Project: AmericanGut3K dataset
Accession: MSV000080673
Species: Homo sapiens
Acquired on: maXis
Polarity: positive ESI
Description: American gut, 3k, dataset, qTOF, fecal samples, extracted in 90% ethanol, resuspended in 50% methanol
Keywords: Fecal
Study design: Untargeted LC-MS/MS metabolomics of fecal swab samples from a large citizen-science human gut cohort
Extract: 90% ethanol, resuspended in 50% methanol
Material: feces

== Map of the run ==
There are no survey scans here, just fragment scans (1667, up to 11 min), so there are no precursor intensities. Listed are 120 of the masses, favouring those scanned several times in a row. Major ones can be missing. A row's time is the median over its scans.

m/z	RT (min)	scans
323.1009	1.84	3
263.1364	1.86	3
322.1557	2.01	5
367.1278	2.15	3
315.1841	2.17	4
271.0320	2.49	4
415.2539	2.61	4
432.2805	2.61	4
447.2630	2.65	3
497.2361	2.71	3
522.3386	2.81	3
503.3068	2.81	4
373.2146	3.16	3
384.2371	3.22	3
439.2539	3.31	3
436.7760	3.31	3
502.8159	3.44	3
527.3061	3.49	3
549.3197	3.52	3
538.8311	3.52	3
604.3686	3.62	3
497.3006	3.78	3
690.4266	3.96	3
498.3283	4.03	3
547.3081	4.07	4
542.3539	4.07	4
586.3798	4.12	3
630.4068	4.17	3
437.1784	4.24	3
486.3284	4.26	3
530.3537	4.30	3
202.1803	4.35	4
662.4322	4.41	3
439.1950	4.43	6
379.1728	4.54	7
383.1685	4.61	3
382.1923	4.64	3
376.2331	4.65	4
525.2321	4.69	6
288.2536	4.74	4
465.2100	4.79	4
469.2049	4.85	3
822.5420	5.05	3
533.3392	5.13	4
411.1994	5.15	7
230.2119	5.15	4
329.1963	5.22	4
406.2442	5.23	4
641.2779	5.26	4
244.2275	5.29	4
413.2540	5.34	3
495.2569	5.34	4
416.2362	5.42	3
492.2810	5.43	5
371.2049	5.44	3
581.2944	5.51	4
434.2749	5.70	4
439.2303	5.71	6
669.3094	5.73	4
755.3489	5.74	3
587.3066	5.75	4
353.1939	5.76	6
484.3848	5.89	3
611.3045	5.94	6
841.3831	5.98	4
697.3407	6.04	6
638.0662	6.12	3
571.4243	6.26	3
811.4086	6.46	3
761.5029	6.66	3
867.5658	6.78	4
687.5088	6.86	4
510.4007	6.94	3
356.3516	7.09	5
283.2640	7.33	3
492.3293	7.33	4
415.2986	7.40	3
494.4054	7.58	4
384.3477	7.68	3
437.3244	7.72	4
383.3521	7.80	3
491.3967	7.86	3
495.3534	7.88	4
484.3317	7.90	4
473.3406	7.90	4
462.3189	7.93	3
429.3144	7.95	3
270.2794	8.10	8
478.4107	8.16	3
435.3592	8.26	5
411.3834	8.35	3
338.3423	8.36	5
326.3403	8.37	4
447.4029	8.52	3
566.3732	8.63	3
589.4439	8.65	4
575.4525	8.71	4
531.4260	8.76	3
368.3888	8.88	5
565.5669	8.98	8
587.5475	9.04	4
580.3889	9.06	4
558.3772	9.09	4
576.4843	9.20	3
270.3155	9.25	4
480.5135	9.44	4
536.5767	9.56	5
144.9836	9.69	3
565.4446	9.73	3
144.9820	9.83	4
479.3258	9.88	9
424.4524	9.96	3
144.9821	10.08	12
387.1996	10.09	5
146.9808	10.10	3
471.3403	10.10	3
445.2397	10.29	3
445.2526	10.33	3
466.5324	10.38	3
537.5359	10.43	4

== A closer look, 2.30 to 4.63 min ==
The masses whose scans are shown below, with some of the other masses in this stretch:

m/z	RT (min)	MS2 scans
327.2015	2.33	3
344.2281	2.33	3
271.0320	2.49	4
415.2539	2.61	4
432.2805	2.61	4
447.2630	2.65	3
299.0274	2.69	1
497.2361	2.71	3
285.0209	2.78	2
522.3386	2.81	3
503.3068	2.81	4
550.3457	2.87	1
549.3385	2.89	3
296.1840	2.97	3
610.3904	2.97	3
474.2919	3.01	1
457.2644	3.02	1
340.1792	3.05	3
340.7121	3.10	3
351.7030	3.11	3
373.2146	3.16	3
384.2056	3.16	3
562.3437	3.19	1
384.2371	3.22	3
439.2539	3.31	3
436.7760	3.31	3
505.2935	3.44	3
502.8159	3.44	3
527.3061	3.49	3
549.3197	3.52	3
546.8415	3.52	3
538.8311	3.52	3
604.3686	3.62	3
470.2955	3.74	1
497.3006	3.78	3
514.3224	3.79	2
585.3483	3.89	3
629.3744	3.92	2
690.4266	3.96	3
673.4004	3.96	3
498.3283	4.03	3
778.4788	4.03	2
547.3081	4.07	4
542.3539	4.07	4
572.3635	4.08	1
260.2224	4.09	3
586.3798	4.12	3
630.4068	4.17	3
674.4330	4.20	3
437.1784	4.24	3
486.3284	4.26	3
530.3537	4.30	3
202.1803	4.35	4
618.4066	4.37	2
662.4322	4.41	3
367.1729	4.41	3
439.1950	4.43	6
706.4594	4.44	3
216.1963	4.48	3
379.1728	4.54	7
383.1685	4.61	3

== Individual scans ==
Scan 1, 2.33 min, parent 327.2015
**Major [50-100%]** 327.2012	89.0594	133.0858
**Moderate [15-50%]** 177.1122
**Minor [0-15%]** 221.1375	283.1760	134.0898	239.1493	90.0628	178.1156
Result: Composition C14H31O8+; not identified further. Estimated probability 1.00.
Peak formulas, by exact mass: 327.2012 = C14H31O8+ precursor; 283.1760 = C12H27O7+ loss of C2H4O; 239.1493 = C10H23O6+ loss of C4H8O2; 221.1375 = C10H21O5+; 89.0594 = C4H9O2+

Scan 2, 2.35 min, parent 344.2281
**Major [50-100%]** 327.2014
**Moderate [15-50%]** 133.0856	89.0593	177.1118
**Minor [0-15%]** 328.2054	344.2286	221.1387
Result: C14H30O8, seen as [M+NH4]+; assigned to heptaethylene glycol, OCCOCCOCCOCCOCCOCCOCCO. Estimated probability 0.97.
Chance of each structure for C14H30O8 [M+NH4]+: heptaethylene glycol, OCCOCCOCCOCCOCCOCCOCCO (0.97); other (0.03)
Peak formulas, by exact mass: 344.2286 = C14H34NO8+ precursor; 327.2014 = C14H31O8+ loss of NH3; 89.0593 = C4H9O2+ (*CCOCCO)

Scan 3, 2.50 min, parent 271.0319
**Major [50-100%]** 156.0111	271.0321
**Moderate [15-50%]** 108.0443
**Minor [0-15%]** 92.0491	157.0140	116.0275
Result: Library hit: sulfamethizole; C9H10N4O2S2; [M+H]+; O=S(=O)(Nc1nnc(C)s1)c1ccc(N)cc1.
Peak formulas, by exact mass: 271.0321 = C9H11N4O2S2+ precursor; 156.0111 = C6H6NO2S+ (*S(=O)(=O)c1ccc(N)cc1); 116.0275 = C3H6N3S+; 108.0443 = C6H6NO+; 92.0491 = C6H6N+ (*c1ccc(N)cc1)

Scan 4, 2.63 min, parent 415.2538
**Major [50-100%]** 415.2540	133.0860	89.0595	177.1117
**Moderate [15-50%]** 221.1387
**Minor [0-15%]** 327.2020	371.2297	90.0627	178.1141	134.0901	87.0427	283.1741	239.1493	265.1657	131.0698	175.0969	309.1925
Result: Putatively Nonaethylene glycol (C18H38O10, [M+H]+): OCCOCCOCCOCCOCCOCCOCCOCCOCCO.
Peak formulas, by exact mass: 415.2540 = C18H39O10+ precursor; 327.2020 = C14H31O8+ (*OCCOCCOCCOCCOCCOCCOCCO); 283.1741 = C12H27O7+ (*OCCOCCOCCOCCOCCOCCO); 265.1657 = C12H25O6+ (*CCOCCOCCOCCOCCOCCO); 239.1493 = C10H23O6+ (*OCCOCCOCCOCCOCCO); 221.1387 = C10H21O5+ (*CCOCCOCCOCCOCCO); 175.0969 = C8H15O4+; 131.0698 = C6H11O3+; 89.0595 = C4H9O2+ (*CCOCCO)

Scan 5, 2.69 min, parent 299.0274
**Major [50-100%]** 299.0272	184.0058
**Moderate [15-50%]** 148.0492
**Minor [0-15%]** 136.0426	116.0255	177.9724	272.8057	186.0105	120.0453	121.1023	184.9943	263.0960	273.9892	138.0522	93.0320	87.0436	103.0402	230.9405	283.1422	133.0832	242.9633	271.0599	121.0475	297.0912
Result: Ion C10H11N4O3S2+, likely [M+H]+ of C10H10N4O3S2; structure open. Estimated probability 0.94.
Chance of each structure for C10H10N4O3S2 [M+H]+: Cc1nnc(NS(=O)(=O)c2ccc(NC=O)cc2)s1 (in silico) (0.22); other (0.78)
Peak formulas, by exact mass: 299.0272 = C10H11N4O3S2+ precursor; 184.9943 = C5H5N4S2+; 184.0058 = C7H6NO3S+; 148.0492 = C7H6N3O+; 87.0436 = C4H7O2+

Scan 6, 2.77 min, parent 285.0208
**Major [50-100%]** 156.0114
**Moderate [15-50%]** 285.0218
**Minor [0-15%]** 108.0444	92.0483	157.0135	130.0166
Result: C10H9ClN4O2S, seen as [M+H]+; assigned to Sulfachloropyridazine, Nc1ccc(S(=O)(=O)Nc2ccc(Cl)nn2)cc1. Estimated probability 0.91.
Chance of each structure for C10H9ClN4O2S [M+H]+: Sulfachloropyridazine, Nc1ccc(S(=O)(=O)Nc2ccc(Cl)nn2)cc1 (0.91); Sulfaclozine, Nc1ccc(S(=O)(=O)Nc2cncc(Cl)n2)cc1 (0.04); other (0.05)
Peak formulas, by exact mass: 285.0218 = C10H10ClN4O2S+ precursor; 156.0114 = C6H6NO2S+ (*S(=O)(=O)c1ccc(N)cc1); 108.0444 = C6H6NO+; 92.0483 = C6H6N+ (*c1ccc(N)cc1)

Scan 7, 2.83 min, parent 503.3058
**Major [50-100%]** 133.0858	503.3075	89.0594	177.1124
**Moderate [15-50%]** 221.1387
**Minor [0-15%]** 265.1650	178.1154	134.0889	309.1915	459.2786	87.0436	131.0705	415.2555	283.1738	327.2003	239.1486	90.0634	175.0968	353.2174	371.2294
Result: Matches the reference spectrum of undecaethylene glycol. Formula C22H46O12, ion [M+H]+, structure OCCOCCOCCOCCOCCOCCOCCOCCOCCOCCOCCO.
Peak formulas, by exact mass: 503.3075 = C22H47O12+ precursor; 327.2003 = C14H31O8+ (*OCCOCCOCCOCCOCCOCCOCCO); 283.1738 = C12H27O7+ (*OCCOCCOCCOCCOCCOCCO); 265.1650 = C12H25O6+ (*CCOCCOCCOCCOCCOCCO); 239.1486 = C10H23O6+ (*OCCOCCOCCOCCOCCO); 221.1387 = C10H21O5+ (*CCOCCOCCOCCOCCO); 175.0968 = C8H15O4+; 131.0705 = C6H11O3+; 89.0594 = C4H9O2+ (*CCOCCO); 87.0436 = C4H7O2+

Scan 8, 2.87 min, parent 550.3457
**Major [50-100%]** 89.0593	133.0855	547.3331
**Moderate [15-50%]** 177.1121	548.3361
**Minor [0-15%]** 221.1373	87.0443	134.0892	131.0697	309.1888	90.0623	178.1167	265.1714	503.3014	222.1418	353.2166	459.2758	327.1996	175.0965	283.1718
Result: Ion C23H52NO13+, likely [M+NH4]+ of C23H48O13; structure open. Estimated probability 0.99.
Chance of each structure for C23H48O13 [M+NH4]+: OCCOCCOCCOCCOCCOCCOCCOCCOCCOCCOCCOCO (in silico) (0.06); OCCOCCOCCOCCOCCOCCOCCOCCOCCOCCOCC(O)CO (in silico) (0.05); other (0.89)
Peak formulas, by exact mass: 221.1373 = C10H21O5+; 131.0697 = C6H11O3+; 89.0593 = C4H9O2+; 87.0443 = C4H7O2+

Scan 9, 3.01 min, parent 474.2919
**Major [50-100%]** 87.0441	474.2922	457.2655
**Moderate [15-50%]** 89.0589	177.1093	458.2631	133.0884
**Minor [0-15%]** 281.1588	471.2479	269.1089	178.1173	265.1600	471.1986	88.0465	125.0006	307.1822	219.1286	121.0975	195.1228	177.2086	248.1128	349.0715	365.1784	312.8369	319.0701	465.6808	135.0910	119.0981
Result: Ion C20H44NO11+, likely [M+NH4]+ of C20H40O11; structure open. Estimated probability 0.94. Class: Organooxygen compounds.
Chance of each structure for C20H40O11 [M+NH4]+: CC(=O)OCCOCCOCCOCCOCCOCCOCCOCCOCCO (in silico) (0.20); other (0.80)
Peak formulas, by exact mass: 474.2922 = C20H44NO11+ precursor; 457.2655 = C20H41O11+ loss of NH3; 281.1588 = C12H25O7+; 248.1128 = C10H18NO6+; 195.1228 = C8H19O5+; 89.0589 = C4H9O2+; 87.0441 = C4H7O2+

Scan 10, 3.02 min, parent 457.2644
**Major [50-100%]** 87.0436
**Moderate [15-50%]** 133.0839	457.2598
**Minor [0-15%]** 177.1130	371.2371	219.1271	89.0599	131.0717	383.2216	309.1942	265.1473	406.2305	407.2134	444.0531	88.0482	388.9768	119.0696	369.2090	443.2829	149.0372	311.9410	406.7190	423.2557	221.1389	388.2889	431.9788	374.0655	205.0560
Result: Appears at about the same time as scan 9, and the two masses fit one molecule, C20H40O11, as [M+NH4]+ there and [M+H]+ here. So this ion is probably C20H41O11+.
Chance of each structure for C20H40O11 [M+H]+: COC(=O)CCOCCOCCOCCOCCOCCOCCOCCOCCO (0.06); CC(=O)OCCOCCOCCOCCOCCOCCOCCOCCOCCO (in silico) (0.05); other (0.89)
Peak formulas, by exact mass: 457.2598 = C20H41O11+ precursor; 369.2090 = C16H33O9+ loss of C4H8O2; 221.1389 = C10H21O5+; 119.0696 = C5H11O3+; 89.0599 = C4H9O2+; 87.0436 = C4H7O2+

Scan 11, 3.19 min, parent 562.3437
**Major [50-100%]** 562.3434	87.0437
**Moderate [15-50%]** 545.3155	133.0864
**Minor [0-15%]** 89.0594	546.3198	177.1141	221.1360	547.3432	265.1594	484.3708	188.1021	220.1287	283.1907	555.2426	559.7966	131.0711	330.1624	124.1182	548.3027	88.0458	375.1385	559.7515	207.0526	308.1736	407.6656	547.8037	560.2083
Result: Ion C24H52NO13+, likely [M+NH4]+ of C24H48O13; structure open. Estimated probability 0.93.
Chance of each structure for C24H48O13 [M+NH4]+: CC(=O)OCCOCCOCCOCCOCCOCCOCCOCCOCCOCCOCCO (in silico) (0.21); other (0.79)
Peak formulas, by exact mass: 562.3434 = C24H52NO13+ precursor; 545.3155 = C24H49O13+ loss of NH3; 283.1907 = C16H27O4+; 265.1594 = C19H21O+; 89.0594 = C4H9O2+; 87.0437 = C4H7O2+

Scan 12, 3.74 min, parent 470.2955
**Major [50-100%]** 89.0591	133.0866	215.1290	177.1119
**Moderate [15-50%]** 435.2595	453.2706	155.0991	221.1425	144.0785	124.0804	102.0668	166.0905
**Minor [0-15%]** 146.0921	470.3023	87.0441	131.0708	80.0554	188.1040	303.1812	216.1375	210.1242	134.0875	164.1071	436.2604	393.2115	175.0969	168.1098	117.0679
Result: Composition C21H44NO10+; not identified further. Estimated probability 0.95.
Peak formulas, by exact mass: 453.2706 = C21H41O10+ loss of NH3; 435.2595 = C21H39O9+ loss of H2O + NH3; 393.2115 = C18H33O9+; 216.1375 = C14H18NO+; 215.1290 = C14H17NO+•; 175.0969 = C8H15O4+; 164.1071 = C10H14NO+; 131.0708 = C6H11O3+; 89.0591 = C4H9O2+; 87.0441 = C4H7O2+

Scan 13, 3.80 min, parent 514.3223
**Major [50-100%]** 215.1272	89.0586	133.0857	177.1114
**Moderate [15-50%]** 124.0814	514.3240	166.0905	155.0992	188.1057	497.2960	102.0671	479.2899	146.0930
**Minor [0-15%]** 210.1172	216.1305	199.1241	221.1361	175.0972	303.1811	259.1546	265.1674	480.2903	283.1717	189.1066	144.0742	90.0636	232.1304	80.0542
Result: Composition C23H48NO11+; not identified further. Estimated probability 0.95.
Peak formulas, by exact mass: 514.3240 = C23H48NO11+ precursor; 497.2960 = C23H45O11+ loss of NH3; 265.1674 = C15H23NO3+•; 259.1546 = C13H23O5+; 215.1272 = C11H19O4+; 188.1057 = C12H14NO+; 175.0972 = C8H15O4+; 89.0586 = C4H9O2+

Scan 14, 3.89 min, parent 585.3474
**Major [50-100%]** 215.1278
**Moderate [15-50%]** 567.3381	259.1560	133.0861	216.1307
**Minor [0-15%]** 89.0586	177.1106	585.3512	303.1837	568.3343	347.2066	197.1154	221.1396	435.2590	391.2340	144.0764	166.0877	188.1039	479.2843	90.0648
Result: Ion C27H53O13+, likely [M+H]+ of C27H52O13; structure open. Estimated probability 0.93.
Chance of each structure for C27H52O13 [M+H]+: O=C(O)CCCCCCCC(=O)OCCOCCOCCOCCOCCOCCOCCOCCOCCO (in silico) (0.17); O=C(CCCCCCCC(=O)OCCOCCOCCOCCOCCO)OCCOCCOCCOCCO (in silico) (0.04); other (0.79)
Peak formulas, by exact mass: 585.3512 = C27H53O13+ precursor; 567.3381 = C27H51O12+ loss of H2O; 435.2590 = C21H39O9+; 391.2340 = C19H35O8+; 347.2066 = C17H31O7+; 215.1278 = C11H19O4+; 89.0586 = C4H9O2+

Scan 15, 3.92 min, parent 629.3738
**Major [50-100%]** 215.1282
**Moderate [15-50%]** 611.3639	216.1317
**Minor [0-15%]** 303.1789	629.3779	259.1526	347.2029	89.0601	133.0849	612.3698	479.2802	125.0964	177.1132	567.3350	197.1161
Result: Ion C29H57O14+, likely [M+H]+ of C29H56O14; structure open. Estimated probability 0.98.
Chance of each structure for C29H56O14 [M+H]+: O=C(O)CCCCCCCC(=O)OCCOCCOCCOCCOCCOCCOCCOCCOCCOCCO (in silico) (0.20); other (0.80)
Peak formulas, by exact mass: 629.3779 = C29H57O14+ precursor; 611.3639 = C29H55O13+ loss of H2O; 303.1789 = C15H27O6+; 259.1526 = C13H23O5+; 215.1282 = C11H19O4+; 125.0964 = C8H13O+; 89.0601 = C4H9O2+

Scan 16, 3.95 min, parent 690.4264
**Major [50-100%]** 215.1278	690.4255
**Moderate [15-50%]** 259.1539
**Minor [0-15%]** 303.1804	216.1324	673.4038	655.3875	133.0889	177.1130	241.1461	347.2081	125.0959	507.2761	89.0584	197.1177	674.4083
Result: Ion C31H64NO15+, likely [M+NH4]+ of C31H60O15; structure open. Estimated probability 0.93.
Chance of each structure for C31H60O15 [M+NH4]+: O=C(O)CCCCCCCC(=O)OCCOCCOCCOCCOCCOCCOCCOCCOCCOCCOCCO (in silico) (0.19); other (0.81)
Peak formulas, by exact mass: 690.4255 = C31H64NO15+ precursor; 655.3875 = C31H59O14+ loss of H2O + NH3; 303.1804 = C15H27O6+; 259.1539 = C13H23O5+; 215.1278 = C11H19O4+; 125.0959 = C8H13O+

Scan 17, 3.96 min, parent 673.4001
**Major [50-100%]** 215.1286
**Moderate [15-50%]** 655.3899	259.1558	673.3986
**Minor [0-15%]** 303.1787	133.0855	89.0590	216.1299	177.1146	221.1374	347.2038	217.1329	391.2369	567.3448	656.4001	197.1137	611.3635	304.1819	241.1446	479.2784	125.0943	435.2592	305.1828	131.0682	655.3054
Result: Comes out with scan 16, and the two masses fit one molecule, C31H60O15, as [M+NH4]+ there and [M+H]+ here. That would make the ion C31H61O15+.
Chance of each structure for C31H60O15 [M+H]+: O=C(O)CCCCCCCC(=O)OCCOCCOCCOCCOCCOCCOCCOCCOCCOCCOCCO (in silico) (0.22); other (0.78)
Peak formulas, by exact mass: 673.3986 = C31H61O15+ precursor; 655.3899 = C31H59O14+ loss of H2O; 611.3635 = C29H55O13+ loss of C2H6O2; 347.2038 = C17H31O7+; 303.1787 = C15H27O6+; 221.1374 = C10H21O5+; 215.1286 = C11H19O4+; 89.0590 = C4H9O2+

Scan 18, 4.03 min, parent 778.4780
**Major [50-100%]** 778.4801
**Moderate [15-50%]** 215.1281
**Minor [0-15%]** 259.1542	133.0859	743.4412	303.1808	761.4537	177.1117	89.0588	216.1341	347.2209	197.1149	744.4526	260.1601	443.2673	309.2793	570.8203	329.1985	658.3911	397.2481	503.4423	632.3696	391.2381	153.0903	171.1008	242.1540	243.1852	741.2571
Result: Ion C35H72NO17+, likely [M+NH4]+ of C35H68O17; structure open. Estimated probability 0.93.
Chance of each structure for C35H68O17 [M+NH4]+: O=C(O)CCCCCCCC(=O)OCCOCCOCCOCCOCCOCCOCCOCCOCCOCCOCCOCCOCCO (in silico) (0.20); other (0.80)
Peak formulas, by exact mass: 778.4801 = C35H72NO17+ precursor; 761.4537 = C35H69O17+ loss of NH3; 743.4412 = C35H67O16+ loss of H2O + NH3; 347.2209 = C21H31O4+; 303.1808 = C15H27O6+; 259.1542 = C13H23O5+; 215.1281 = C11H19O4+; 89.0588 = C4H9O2+

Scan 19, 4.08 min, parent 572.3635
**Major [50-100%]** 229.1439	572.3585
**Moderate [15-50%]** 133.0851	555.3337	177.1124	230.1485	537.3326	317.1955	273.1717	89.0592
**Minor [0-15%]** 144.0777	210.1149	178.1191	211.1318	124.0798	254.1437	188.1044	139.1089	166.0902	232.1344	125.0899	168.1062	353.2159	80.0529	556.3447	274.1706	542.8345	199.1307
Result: Ion C26H54NO12+, likely [M+NH4]+ of C26H50O12; structure open. Estimated probability 0.92.
Chance of each structure for C26H50O12 [M+NH4]+: O=C(O)CCCCCCCCC(=O)OCCOCCOCCOCCOCCOCCOCCOCCO (in silico) (0.17); O=C(CCCCCCCCC(=O)OCCOCCOCCOCCO)OCCOCCOCCOCCO (0.04); other (0.79)
Peak formulas, by exact mass: 572.3585 = C26H54NO12+ precursor; 555.3337 = C26H51O12+ loss of NH3; 353.2159 = C16H33O8+; 273.1717 = C17H23NO2+•; 229.1439 = C12H21O4+; 211.1318 = C12H19O3+; 89.0592 = C4H9O2+

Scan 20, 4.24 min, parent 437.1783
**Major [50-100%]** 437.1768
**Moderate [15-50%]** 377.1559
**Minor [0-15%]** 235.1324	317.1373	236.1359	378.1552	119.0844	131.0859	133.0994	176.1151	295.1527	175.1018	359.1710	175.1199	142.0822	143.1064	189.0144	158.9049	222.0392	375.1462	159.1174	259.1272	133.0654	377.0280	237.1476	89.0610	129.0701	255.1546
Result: Ion C20H30NaO9+, likely [M+Na]+ of C20H30O9; structure open. Estimated probability 0.93. Class: Carboxylic acids and derivatives.
Chance of each structure for C20H30O9 [M+Na]+: C=C(CCOC(C)=O)CC1CC(OC(C)=O)C(OC(C)=O)C(CCOC(C)=O)O1 (0.11); CC(=O)OC(C)CC(CC(CC1CC2CC(CC(=O)O2)O1)OC(C)=O)OC(C)=O (in silico) (0.09); CC(=O)OC(C)CC(CC(CC1CC(OC(C)=O)C=CO1)OC(C)=O)OC(C)=O (in silico) (0.05); C=CC(CC(COC(C)=O)OC(C)=O)OC(C=C)CC(COC(C)=O)OC(C)=O (0.04); other (0.71)
Peak formulas, by exact mass: 437.1768 = C20H30NaO9+ precursor; 377.1559 = C18H26NaO7+ loss of C2H4O2; 359.1710 = C17H27O8+ loss of C3H3NaO; 255.1546 = C12H24NaO4+; 237.1476 = C14H21O3+; 235.1324 = C14H19O3+; 189.0144 = C8H6NaO4+; 159.1174 = C12H15+; 143.1064 = C8H15O2+; 133.0654 = C9H9O+; 131.0859 = C10H11+; 129.0701 = C10H9+; 119.0844 = C9H11+

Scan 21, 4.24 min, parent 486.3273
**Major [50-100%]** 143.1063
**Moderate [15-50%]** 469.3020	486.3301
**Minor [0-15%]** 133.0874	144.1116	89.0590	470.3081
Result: Ion C22H48NO10+, likely [M+NH4]+ of C22H44O10; structure open. Estimated probability 0.98.
Chance of each structure for C22H44O10 [M+NH4]+: CCCCCC(=O)OCCOCCOCCOCCOCCOCCOCCOCCO (0.45); other (0.55)
Peak formulas, by exact mass: 486.3301 = C22H48NO10+ precursor; 469.3020 = C22H45O10+ loss of NH3; 143.1063 = C8H15O2+; 89.0590 = C4H9O2+

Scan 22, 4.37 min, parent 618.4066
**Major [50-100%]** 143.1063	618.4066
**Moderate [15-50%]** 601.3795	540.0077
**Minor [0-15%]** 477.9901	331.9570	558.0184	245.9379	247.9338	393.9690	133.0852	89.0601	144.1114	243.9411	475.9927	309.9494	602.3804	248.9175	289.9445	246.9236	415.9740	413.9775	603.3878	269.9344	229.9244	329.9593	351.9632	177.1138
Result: Ion C28H60NO13+, likely [M+NH4]+ of C28H56O13; structure open. Estimated probability 0.99.
Chance of each structure for C28H56O13 [M+NH4]+: CCCCCC(=O)OCCOCCOCCOCCOCCOCCOCCOCCOCCOCCOCCO (0.50); CCC(C)(C)C(=O)OCCOCCOCCOCCOCCOCCOCCOCCOCCOCCOCCO (0.10); other (0.40)
Peak formulas, by exact mass: 618.4066 = C28H60NO13+ precursor; 601.3795 = C28H57O13+ loss of NH3; 143.1063 = C8H15O2+; 89.0601 = C4H9O2+

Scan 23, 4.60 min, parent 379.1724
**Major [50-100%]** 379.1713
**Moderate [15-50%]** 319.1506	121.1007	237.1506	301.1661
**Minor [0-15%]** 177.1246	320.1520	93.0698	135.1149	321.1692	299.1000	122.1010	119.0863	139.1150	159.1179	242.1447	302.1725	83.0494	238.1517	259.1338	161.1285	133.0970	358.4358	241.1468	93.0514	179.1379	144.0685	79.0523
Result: Ion C18H28NaO7+, likely [M+Na]+ of C18H28O7; structure open. Estimated probability 0.97.
Peak formulas, by exact mass: 379.1713 = C18H28NaO7+ precursor; 321.1692 = C18H25O5+; 319.1506 = C16H24NaO5+ loss of C2H4O2; 259.1338 = C16H19O3+; 121.1007 = C9H13+; 119.0863 = C9H11+; 93.0698 = C7H9+; 83.0494 = C5H7O+

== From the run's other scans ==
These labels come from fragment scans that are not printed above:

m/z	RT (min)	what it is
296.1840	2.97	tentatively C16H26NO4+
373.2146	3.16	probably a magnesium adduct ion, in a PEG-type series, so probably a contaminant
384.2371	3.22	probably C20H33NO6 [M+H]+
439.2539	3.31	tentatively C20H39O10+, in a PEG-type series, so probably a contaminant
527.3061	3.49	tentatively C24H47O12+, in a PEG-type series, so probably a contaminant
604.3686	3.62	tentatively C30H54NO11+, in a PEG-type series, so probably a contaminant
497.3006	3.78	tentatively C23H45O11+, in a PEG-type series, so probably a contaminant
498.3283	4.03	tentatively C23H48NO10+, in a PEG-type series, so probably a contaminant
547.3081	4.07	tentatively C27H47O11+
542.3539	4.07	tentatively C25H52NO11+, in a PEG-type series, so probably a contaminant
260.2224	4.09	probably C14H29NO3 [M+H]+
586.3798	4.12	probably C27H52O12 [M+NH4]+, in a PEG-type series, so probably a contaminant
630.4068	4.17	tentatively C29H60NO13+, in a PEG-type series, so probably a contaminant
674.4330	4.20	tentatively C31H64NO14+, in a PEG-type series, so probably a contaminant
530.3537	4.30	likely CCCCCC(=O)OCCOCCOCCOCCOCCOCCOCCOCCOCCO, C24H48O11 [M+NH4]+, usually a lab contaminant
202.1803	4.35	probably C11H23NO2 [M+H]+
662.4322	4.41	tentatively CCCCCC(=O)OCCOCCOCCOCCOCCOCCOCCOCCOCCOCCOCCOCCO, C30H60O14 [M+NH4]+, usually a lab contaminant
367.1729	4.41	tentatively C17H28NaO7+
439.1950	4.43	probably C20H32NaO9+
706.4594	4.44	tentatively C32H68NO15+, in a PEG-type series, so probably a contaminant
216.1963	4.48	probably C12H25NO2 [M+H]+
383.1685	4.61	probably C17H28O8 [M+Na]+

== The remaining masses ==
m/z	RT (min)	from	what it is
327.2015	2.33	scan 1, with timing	probably [M+H]+ of the molecule that gives 344.2281 (heptaethylene glycol), usually a lab contaminant
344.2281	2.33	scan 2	heptaethylene glycol, C14H30O8 [M+NH4]+, usually a lab contaminant
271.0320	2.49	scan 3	putatively sulfamethizole, C9H10N4O2S2 [M+H]+, often an added standard
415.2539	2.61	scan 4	putatively Nonaethylene glycol, C18H38O10 [M+H]+, usually a lab contaminant
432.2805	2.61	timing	probably [M+NH4]+ of the molecule that gives 415.2539 (putatively Nonaethylene glycol), usually a lab contaminant
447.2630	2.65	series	probably a PEG-type polymer or detergent, in a series 44.026 Da apart in neutral mass
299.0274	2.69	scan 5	probably C10H10N4O3S2 [M+H]+
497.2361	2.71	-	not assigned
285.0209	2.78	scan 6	Sulfachloropyridazine, C10H9ClN4O2S [M+H]+, often an added standard
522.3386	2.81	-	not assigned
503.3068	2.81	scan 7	putatively undecaethylene glycol, C22H46O12 [M+H]+, usually a lab contaminant
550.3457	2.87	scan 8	probably C23H48O13 [M+NH4]+
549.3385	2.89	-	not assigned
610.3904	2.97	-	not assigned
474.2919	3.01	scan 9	probably C20H40O11 [M+NH4]+
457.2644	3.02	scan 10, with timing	probably [M+H]+ of the molecule that gives 474.2919 (C20H40O11)
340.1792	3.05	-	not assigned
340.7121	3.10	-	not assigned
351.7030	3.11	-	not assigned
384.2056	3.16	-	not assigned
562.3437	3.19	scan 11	probably C24H48O13 [M+NH4]+
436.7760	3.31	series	probably a PEG-type polymer or detergent, in a series 44.026 Da apart in neutral mass
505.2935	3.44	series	probably a PEG-type polymer or detergent, in a series 44.026 Da apart in neutral mass
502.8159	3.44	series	probably a PEG-type polymer or detergent, in a series 44.026 Da apart in neutral mass
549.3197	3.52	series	probably a PEG-type polymer or detergent, in a series 44.026 Da apart in neutral mass
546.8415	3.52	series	probably a PEG-type polymer or detergent, in a series 44.026 Da apart in neutral mass
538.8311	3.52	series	probably a PEG-type polymer or detergent, in a series 44.026 Da apart in neutral mass
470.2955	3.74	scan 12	C21H44NO10+
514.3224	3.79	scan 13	C23H48NO11+
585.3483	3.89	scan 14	probably C27H52O13 [M+H]+, in a PEG-type series, so probably a contaminant
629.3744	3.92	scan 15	probably C29H56O14 [M+H]+, in a PEG-type series, so probably a contaminant
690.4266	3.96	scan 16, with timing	probably [M+NH4]+ of the molecule that gives 673.4004 (C31H60O15), in a PEG-type series, so probably a contaminant
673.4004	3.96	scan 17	probably C31H60O15 [M+H]+, in a PEG-type series, so probably a contaminant
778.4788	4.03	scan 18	probably C35H68O17 [M+NH4]+
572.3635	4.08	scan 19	probably C26H50O12 [M+NH4]+
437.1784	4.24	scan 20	probably C20H30O9 [M+Na]+
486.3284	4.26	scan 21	probably C22H44O10 [M+NH4]+, in a PEG-type series, so probably a contaminant
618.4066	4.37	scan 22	probably C28H56O13 [M+NH4]+, in a PEG-type series, so probably a contaminant
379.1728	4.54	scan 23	probably C18H28O7 [M+Na]+

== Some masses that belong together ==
- At 2.33 min, 2 masses probably come from one molecule, heptaethylene glycol (C14H30O8), usually a lab contaminant: 344.2281 [M+NH4]+ and 327.2015 [M+H]+.
- At 2.61 min, 2 masses probably come from one molecule, putatively Nonaethylene glycol (C18H38O10), usually a lab contaminant: 415.2539 [M+H]+ and 432.2805 [M+NH4]+.
- At 3.01 min, 2 masses probably come from one molecule, C20H40O11: 474.2919 [M+NH4]+ and 457.2644 [M+H]+.
- At 3.96 min, 2 masses probably come from one molecule, C31H60O15, in a PEG-type series, so probably a contaminant: 673.4004 [M+H]+ and 690.4266 [M+NH4]+.